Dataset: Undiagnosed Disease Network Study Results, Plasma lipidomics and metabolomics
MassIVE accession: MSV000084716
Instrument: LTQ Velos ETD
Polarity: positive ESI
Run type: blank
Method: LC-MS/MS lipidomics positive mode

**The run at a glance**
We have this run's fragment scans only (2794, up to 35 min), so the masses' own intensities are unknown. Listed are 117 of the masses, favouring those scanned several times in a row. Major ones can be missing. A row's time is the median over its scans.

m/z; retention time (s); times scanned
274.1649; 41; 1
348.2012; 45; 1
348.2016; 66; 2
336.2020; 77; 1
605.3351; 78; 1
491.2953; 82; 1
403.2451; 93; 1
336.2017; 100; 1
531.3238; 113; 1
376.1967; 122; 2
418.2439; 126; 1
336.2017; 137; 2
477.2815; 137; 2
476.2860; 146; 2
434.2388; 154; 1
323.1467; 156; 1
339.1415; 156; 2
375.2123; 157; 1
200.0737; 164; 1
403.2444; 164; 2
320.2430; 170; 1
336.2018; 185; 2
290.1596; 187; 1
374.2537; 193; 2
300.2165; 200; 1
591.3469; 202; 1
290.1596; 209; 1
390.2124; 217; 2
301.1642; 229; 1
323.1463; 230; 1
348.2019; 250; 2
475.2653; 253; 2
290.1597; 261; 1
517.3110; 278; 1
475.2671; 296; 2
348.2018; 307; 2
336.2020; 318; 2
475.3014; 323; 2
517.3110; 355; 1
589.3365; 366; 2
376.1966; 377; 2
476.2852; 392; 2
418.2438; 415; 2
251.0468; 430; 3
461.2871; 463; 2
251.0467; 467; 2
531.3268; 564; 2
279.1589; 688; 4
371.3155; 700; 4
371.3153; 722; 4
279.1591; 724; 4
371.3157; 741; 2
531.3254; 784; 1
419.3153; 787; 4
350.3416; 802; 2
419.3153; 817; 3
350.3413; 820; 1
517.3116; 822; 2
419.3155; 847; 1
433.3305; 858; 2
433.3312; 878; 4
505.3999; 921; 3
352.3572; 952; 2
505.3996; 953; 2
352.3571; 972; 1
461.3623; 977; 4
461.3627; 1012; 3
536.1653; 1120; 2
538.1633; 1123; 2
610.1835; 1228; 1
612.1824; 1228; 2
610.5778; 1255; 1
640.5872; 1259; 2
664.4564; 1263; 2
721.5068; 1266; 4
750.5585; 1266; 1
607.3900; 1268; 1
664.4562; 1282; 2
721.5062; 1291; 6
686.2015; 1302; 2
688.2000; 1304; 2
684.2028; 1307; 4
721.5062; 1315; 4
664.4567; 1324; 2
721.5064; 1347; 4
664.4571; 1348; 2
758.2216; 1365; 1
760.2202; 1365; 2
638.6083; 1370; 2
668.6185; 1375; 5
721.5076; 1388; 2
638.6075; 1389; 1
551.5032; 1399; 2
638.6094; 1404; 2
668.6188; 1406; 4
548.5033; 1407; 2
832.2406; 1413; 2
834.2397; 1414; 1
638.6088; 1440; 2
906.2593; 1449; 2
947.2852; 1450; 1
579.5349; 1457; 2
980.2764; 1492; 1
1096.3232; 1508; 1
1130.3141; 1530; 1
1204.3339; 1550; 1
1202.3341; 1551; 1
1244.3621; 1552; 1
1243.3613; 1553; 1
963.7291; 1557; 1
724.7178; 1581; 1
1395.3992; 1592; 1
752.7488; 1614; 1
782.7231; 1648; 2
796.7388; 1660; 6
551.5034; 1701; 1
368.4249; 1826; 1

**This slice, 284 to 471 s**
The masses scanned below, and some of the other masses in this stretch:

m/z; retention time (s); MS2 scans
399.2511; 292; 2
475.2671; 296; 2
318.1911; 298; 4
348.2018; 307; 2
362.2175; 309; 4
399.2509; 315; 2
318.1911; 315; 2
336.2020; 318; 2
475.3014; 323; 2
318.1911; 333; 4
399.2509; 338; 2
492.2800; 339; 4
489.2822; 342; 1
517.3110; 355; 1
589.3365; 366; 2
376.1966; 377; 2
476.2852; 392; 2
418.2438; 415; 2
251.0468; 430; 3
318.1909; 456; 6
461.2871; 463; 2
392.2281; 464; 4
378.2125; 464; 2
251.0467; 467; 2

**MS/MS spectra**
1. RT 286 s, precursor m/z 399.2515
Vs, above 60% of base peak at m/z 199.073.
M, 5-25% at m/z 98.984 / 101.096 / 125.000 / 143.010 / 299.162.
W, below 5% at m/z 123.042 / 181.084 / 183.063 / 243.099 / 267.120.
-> Level 3: C18H39O7P | [M+H]+ | Tri(butoxyethyl)phosphate or isomer | CCCCOCCOP(=O)(OCCOCCCC)OCCOCCCC.
Annotated peaks: 98.984 = H4O4P+; 101.096 = C6H13O+; 125.000 = C2H6O4P+; 143.010 = C2H8O5P+; 199.073 = C6H16O5P+; 243.099 = C8H20O6P+; 299.162 = C12H28O6P+

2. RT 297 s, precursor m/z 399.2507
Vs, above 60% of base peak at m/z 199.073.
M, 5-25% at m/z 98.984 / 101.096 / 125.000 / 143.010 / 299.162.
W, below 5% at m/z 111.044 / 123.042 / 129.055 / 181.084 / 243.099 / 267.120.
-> Formula C18H39O7P, ion [M+H]+. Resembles Tri(butoxyethyl)phosphate (CCCCOCCOP(=O)(OCCOCCCC)OCCOCCCC) but not peak for peak; possibly an isomer. (Organic phosphoric acids and derivatives).
Annotated peaks: 98.984 = H4O4P+; 101.096 = C6H13O+; 125.000 = C2H6O4P+; 143.010 = C2H8O5P+; 199.073 = C6H16O5P+; 243.099 = C8H20O6P+; 299.162 = C12H28O6P+

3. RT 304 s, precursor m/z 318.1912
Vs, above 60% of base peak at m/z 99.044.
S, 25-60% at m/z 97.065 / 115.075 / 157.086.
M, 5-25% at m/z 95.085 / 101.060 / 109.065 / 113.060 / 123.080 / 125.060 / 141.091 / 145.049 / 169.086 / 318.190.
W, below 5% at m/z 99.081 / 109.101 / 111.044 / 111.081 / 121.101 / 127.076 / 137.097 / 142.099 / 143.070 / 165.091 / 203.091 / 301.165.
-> The ion is C15H28NO6+. Confidence 0.98.
Annotated peaks: 95.085 = C7H11+; 97.065 = C6H9O+; 99.044 = C5H7O2+; 101.060 = C5H9O2+; 109.065 = C7H9O+; 113.060 = C6H9O2+; 115.075 = C6H11O2+; 123.080 = C8H11O+; 125.060 = C7H9O2+; 137.097 = C9H13O+; 141.091 = C8H13O2+; 145.049 = C6H9O4+; 157.086 = C8H13O3+; 169.086 = C9H13O3+; 318.190 = C15H28NO6+ precursor

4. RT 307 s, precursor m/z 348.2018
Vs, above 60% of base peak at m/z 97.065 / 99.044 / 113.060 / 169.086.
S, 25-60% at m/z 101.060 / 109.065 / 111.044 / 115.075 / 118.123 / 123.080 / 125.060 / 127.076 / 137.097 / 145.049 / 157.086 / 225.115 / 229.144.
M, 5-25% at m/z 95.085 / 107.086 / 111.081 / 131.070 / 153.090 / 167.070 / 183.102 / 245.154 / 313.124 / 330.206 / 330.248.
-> The ion is C16H30NO7+. Confidence 0.91.
Annotated peaks: 95.085 = C7H11+; 97.065 = C6H9O+; 99.044 = C5H7O2+; 101.060 = C5H9O2+; 107.086 = C8H11+; 109.065 = C7H9O+; 111.044 = C6H7O2+; 111.081 = C7H11O+; 113.060 = C6H9O2+; 115.075 = C6H11O2+; 123.080 = C8H11O+; 125.060 = C7H9O2+; 127.076 = C7H11O2+; 131.070 = C6H11O3+; 137.097 = C9H13O+; 145.049 = C6H9O4+; 157.086 = C8H13O3+; 167.070 = C9H11O3+; 169.086 = C9H13O3+; 183.102 = C10H15O3+; 229.144 = C12H21O4+

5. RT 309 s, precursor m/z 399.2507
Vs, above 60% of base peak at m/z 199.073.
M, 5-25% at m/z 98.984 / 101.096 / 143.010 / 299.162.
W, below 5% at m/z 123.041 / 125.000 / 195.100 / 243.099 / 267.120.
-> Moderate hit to Tri(butoxyethyl)phosphate, C(C)CCOCCOP(=O)(OCCOCCCC)OCCOCCCC; C18H39O7P as [M+H]+. The formula is firmer than the structure. Class: Organic phosphoric acids and derivatives.
Annotated peaks: 98.984 = H4O4P+; 101.096 = C6H13O+; 125.000 = C2H6O4P+; 143.010 = C2H8O5P+; 199.073 = C6H16O5P+; 243.099 = C8H20O6P+; 299.162 = C12H28O6P+

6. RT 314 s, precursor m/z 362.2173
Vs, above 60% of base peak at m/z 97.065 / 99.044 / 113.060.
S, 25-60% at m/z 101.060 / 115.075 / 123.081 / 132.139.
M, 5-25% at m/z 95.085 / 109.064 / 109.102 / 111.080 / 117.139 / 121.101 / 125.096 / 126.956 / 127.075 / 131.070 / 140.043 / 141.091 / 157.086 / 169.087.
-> The ion is C17H32NO7+. Confidence 0.97.
Annotated peaks: 95.085 = C7H11+; 97.065 = C6H9O+; 99.044 = C5H7O2+; 101.060 = C5H9O2+; 109.064 = C7H9O+; 109.102 = C8H13+; 111.080 = C7H11O+; 113.060 = C6H9O2+; 115.075 = C6H11O2+; 121.101 = C9H13+; 123.081 = C8H11O+; 125.096 = C8H13O+; 127.075 = C7H11O2+; 131.070 = C6H11O3+; 141.091 = C8H13O2+; 157.086 = C8H13O3+

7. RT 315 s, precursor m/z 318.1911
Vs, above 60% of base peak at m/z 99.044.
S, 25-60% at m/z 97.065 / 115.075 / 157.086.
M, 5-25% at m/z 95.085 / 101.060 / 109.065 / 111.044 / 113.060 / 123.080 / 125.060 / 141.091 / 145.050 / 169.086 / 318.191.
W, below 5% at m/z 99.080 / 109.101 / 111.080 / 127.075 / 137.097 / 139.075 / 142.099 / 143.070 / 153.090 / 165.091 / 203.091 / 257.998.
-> Ion C15H28NO6+, likely [M+NH4]+ of C15H24O6; structure open. Confidence 0.93.
Annotated peaks: 95.085 = C7H11+; 97.065 = C6H9O+; 99.044 = C5H7O2+; 101.060 = C5H9O2+; 109.065 = C7H9O+; 111.044 = C6H7O2+; 113.060 = C6H9O2+; 115.075 = C6H11O2+; 123.080 = C8H11O+; 125.060 = C7H9O2+; 137.097 = C9H13O+; 141.091 = C8H13O2+; 145.050 = C6H9O4+; 157.086 = C8H13O3+; 169.086 = C9H13O3+; 318.191 = C15H28NO6+ precursor

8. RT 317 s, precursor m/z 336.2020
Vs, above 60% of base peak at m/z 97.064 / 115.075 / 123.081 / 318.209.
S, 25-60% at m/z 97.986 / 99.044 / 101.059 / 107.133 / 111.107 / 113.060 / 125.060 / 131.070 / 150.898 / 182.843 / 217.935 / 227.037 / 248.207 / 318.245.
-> The ion is C15H30NO7+. This ion alone may not settle the call. Confidence 0.91.
Annotated peaks: 97.064 = C6H9O+; 99.044 = C5H7O2+; 101.059 = C5H9O2+; 113.060 = C6H9O2+; 115.075 = C6H11O2+; 123.081 = C8H11O+; 125.060 = C7H9O2+; 131.070 = C6H11O3+

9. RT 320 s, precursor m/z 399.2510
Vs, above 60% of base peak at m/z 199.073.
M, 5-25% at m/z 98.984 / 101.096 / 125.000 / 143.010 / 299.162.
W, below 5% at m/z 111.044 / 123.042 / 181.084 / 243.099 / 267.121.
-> C18H39O7P, [M+H]+: Tri(butoxyethyl)phosphate or an isomer (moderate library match). CCCCOCCOP(=O)(OCCOCCCC)OCCOCCCC.
Annotated peaks: 98.984 = H4O4P+; 101.096 = C6H13O+; 125.000 = C2H6O4P+; 143.010 = C2H8O5P+; 199.073 = C6H16O5P+; 243.099 = C8H20O6P+; 299.162 = C12H28O6P+

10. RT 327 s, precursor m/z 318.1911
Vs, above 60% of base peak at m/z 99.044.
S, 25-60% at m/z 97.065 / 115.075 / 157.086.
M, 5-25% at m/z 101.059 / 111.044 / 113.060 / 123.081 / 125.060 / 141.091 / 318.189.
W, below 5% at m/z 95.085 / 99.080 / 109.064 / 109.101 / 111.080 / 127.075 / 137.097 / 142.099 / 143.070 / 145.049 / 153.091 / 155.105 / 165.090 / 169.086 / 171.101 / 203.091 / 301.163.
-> The ion is C15H28NO6+. Confidence 0.98.
Annotated peaks: 95.085 = C7H11+; 97.065 = C6H9O+; 99.044 = C5H7O2+; 101.059 = C5H9O2+; 111.044 = C6H7O2+; 113.060 = C6H9O2+; 115.075 = C6H11O2+; 123.081 = C8H11O+; 125.060 = C7H9O2+; 137.097 = C9H13O+; 141.091 = C8H13O2+; 143.070 = C7H11O3+; 157.086 = C8H13O3+; 169.086 = C9H13O3+; 318.189 = C15H28NO6+ precursor

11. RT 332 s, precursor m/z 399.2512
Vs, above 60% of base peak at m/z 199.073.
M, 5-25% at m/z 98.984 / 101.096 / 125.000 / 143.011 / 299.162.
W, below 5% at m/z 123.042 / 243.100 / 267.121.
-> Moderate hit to Tri(butoxyethyl)phosphate, CCCCOCCOP(=O)(OCCOCCCC)OCCOCCCC; C18H39O7P as [M+H]+. The formula is firmer than the structure. Belongs to Organic phosphoric acids and derivatives.
Annotated peaks: 98.984 = H4O4P+; 101.096 = C6H13O+; 125.000 = C2H6O4P+; 143.011 = C2H8O5P+; 199.073 = C6H16O5P+; 243.100 = C8H20O6P+; 299.162 = C12H28O6P+

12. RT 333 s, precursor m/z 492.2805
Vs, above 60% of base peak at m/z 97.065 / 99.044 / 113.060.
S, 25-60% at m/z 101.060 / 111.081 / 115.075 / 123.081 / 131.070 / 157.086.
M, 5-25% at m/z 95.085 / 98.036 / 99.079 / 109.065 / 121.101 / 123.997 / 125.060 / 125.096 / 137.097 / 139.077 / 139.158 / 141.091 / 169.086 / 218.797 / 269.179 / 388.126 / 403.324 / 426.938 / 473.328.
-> The ion is C23H42NO10+. Confidence 0.95.
Annotated peaks: 95.085 = C7H11+; 97.065 = C6H9O+; 99.044 = C5H7O2+; 101.060 = C5H9O2+; 109.065 = C7H9O+; 111.081 = C7H11O+; 113.060 = C6H9O2+; 115.075 = C6H11O2+; 121.101 = C9H13+; 123.081 = C8H11O+; 125.060 = C7H9O2+; 125.096 = C8H13O+; 131.070 = C6H11O3+; 137.097 = C9H13O+; 141.091 = C8H13O2+; 157.086 = C8H13O3+; 169.086 = C9H13O3+

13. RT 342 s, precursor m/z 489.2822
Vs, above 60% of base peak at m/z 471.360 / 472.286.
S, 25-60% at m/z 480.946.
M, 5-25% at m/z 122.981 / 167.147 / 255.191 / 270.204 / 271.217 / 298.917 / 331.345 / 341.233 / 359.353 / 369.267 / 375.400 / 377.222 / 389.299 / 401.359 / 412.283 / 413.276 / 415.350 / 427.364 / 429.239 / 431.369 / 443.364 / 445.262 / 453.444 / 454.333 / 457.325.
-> Tentative composition C26H42NaO7+. Much of the strong signal is not assigned to this ion.

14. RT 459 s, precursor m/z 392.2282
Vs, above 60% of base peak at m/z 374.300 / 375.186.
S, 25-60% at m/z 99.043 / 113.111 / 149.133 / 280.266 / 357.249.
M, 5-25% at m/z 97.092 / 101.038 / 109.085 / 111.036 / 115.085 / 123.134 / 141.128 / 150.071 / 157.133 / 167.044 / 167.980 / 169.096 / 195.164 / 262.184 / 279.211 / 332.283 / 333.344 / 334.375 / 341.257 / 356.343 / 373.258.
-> Tentative composition C18H34NO8+. This scan alone may not settle the call. Much of the strong signal is not assigned to this ion.

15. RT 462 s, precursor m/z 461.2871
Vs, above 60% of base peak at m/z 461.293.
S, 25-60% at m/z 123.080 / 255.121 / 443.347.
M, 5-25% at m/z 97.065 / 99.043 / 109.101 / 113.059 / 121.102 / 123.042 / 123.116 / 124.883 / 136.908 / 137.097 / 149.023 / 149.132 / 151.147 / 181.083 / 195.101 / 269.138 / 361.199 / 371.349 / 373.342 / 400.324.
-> By mass alone: 149.132 C11H17+, 123.080 C8H11O+, 109.101 C8H13+, 97.065 C6H9O+. No formula scored well. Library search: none.

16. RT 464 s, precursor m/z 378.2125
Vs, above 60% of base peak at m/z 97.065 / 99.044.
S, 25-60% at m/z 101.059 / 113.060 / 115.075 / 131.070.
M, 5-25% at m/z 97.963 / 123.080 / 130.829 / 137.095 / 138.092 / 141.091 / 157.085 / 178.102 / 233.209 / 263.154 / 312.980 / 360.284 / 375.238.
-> Tentative composition C17H32NO8+. The call may need more than this one scan. Confidence 0.69.
Annotated peaks: 97.065 = C6H9O+; 99.044 = C5H7O2+; 101.059 = C5H9O2+; 113.060 = C6H9O2+; 115.075 = C6H11O2+; 123.080 = C8H11O+; 131.070 = C6H11O3+; 141.091 = C8H13O2+

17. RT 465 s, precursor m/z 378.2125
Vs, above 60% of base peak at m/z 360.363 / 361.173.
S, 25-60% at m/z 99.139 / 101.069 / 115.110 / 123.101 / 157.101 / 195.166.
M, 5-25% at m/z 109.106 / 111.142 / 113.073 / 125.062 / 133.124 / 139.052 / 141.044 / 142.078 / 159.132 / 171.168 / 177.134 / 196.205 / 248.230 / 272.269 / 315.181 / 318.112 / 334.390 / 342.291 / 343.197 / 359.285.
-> By mass alone: 157.101 C12H13+, 141.044 C9H5N2+. No formula scored well. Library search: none.

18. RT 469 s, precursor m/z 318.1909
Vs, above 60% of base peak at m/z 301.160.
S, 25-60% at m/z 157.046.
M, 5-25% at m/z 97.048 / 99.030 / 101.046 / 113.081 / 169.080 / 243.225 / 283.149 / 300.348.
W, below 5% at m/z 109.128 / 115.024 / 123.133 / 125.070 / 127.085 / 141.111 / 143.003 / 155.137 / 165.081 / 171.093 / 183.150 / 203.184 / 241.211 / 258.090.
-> The ion is C15H28NO6+. This scan alone may not settle the call.

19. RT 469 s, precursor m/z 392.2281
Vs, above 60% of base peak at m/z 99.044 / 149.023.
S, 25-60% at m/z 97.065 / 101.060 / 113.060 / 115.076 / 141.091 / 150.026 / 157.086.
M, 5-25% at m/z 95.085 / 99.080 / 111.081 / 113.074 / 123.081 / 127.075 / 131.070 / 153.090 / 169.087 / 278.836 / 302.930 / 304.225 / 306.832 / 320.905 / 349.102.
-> Tentative composition C18H34NO8+. This scan alone may not settle the call. Confidence 0.75.
Annotated peaks: 95.085 = C7H11+; 97.065 = C6H9O+; 99.044 = C5H7O2+; 99.080 = C6H11O+; 101.060 = C5H9O2+; 111.081 = C7H11O+; 113.060 = C6H9O2+; 115.076 = C6H11O2+; 123.081 = C8H11O+; 127.075 = C7H11O2+; 131.070 = C6H11O3+; 141.091 = C8H13O2+; 149.023 = C8H5O3+; 157.086 = C8H13O3+

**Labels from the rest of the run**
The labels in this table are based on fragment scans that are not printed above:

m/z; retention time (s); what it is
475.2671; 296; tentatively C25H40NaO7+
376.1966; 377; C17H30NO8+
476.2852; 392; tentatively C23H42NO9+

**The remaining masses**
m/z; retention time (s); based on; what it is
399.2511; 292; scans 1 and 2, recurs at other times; tentatively Tri(butoxyethyl)phosphate or an isomer, C18H39O7P [M+H]+, usually a lab contaminant (perhaps background, or a peak's tail)
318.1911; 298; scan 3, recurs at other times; C15H28NO6+ (perhaps background, or a peak's tail)
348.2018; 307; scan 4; C16H30NO7+
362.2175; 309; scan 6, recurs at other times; C17H32NO7+ (perhaps background, or a peak's tail)
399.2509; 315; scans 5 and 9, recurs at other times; tentatively Tri(butoxyethyl)phosphate or an isomer, C18H39O7P [M+H]+, usually a lab contaminant (perhaps background, or a peak's tail)
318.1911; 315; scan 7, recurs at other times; probably C15H24O6 [M+NH4]+ (perhaps background, or a peak's tail)
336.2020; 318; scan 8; probably C15H30NO7+
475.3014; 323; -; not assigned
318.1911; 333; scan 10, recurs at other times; C15H28NO6+ (perhaps background, or a peak's tail)
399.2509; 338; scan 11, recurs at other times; tentatively Tri(butoxyethyl)phosphate or an isomer, C18H39O7P [M+H]+, usually a lab contaminant (perhaps background, or a peak's tail)
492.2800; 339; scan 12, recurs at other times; C23H42NO10+ (perhaps background, or a peak's tail)
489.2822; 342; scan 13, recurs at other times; tentatively C26H42NaO7+ (the spectrum may be mixed) (perhaps background, or a peak's tail)
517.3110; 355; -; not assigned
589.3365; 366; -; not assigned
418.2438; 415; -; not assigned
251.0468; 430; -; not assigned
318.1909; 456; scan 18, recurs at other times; probably C15H28NO6+ (perhaps background, or a peak's tail)
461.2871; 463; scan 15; not assigned
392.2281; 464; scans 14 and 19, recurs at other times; tentatively C18H34NO8+ (the spectrum may be mixed) (perhaps background, or a peak's tail)
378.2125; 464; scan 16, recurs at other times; tentatively C17H32NO8+ (perhaps background, or a peak's tail)
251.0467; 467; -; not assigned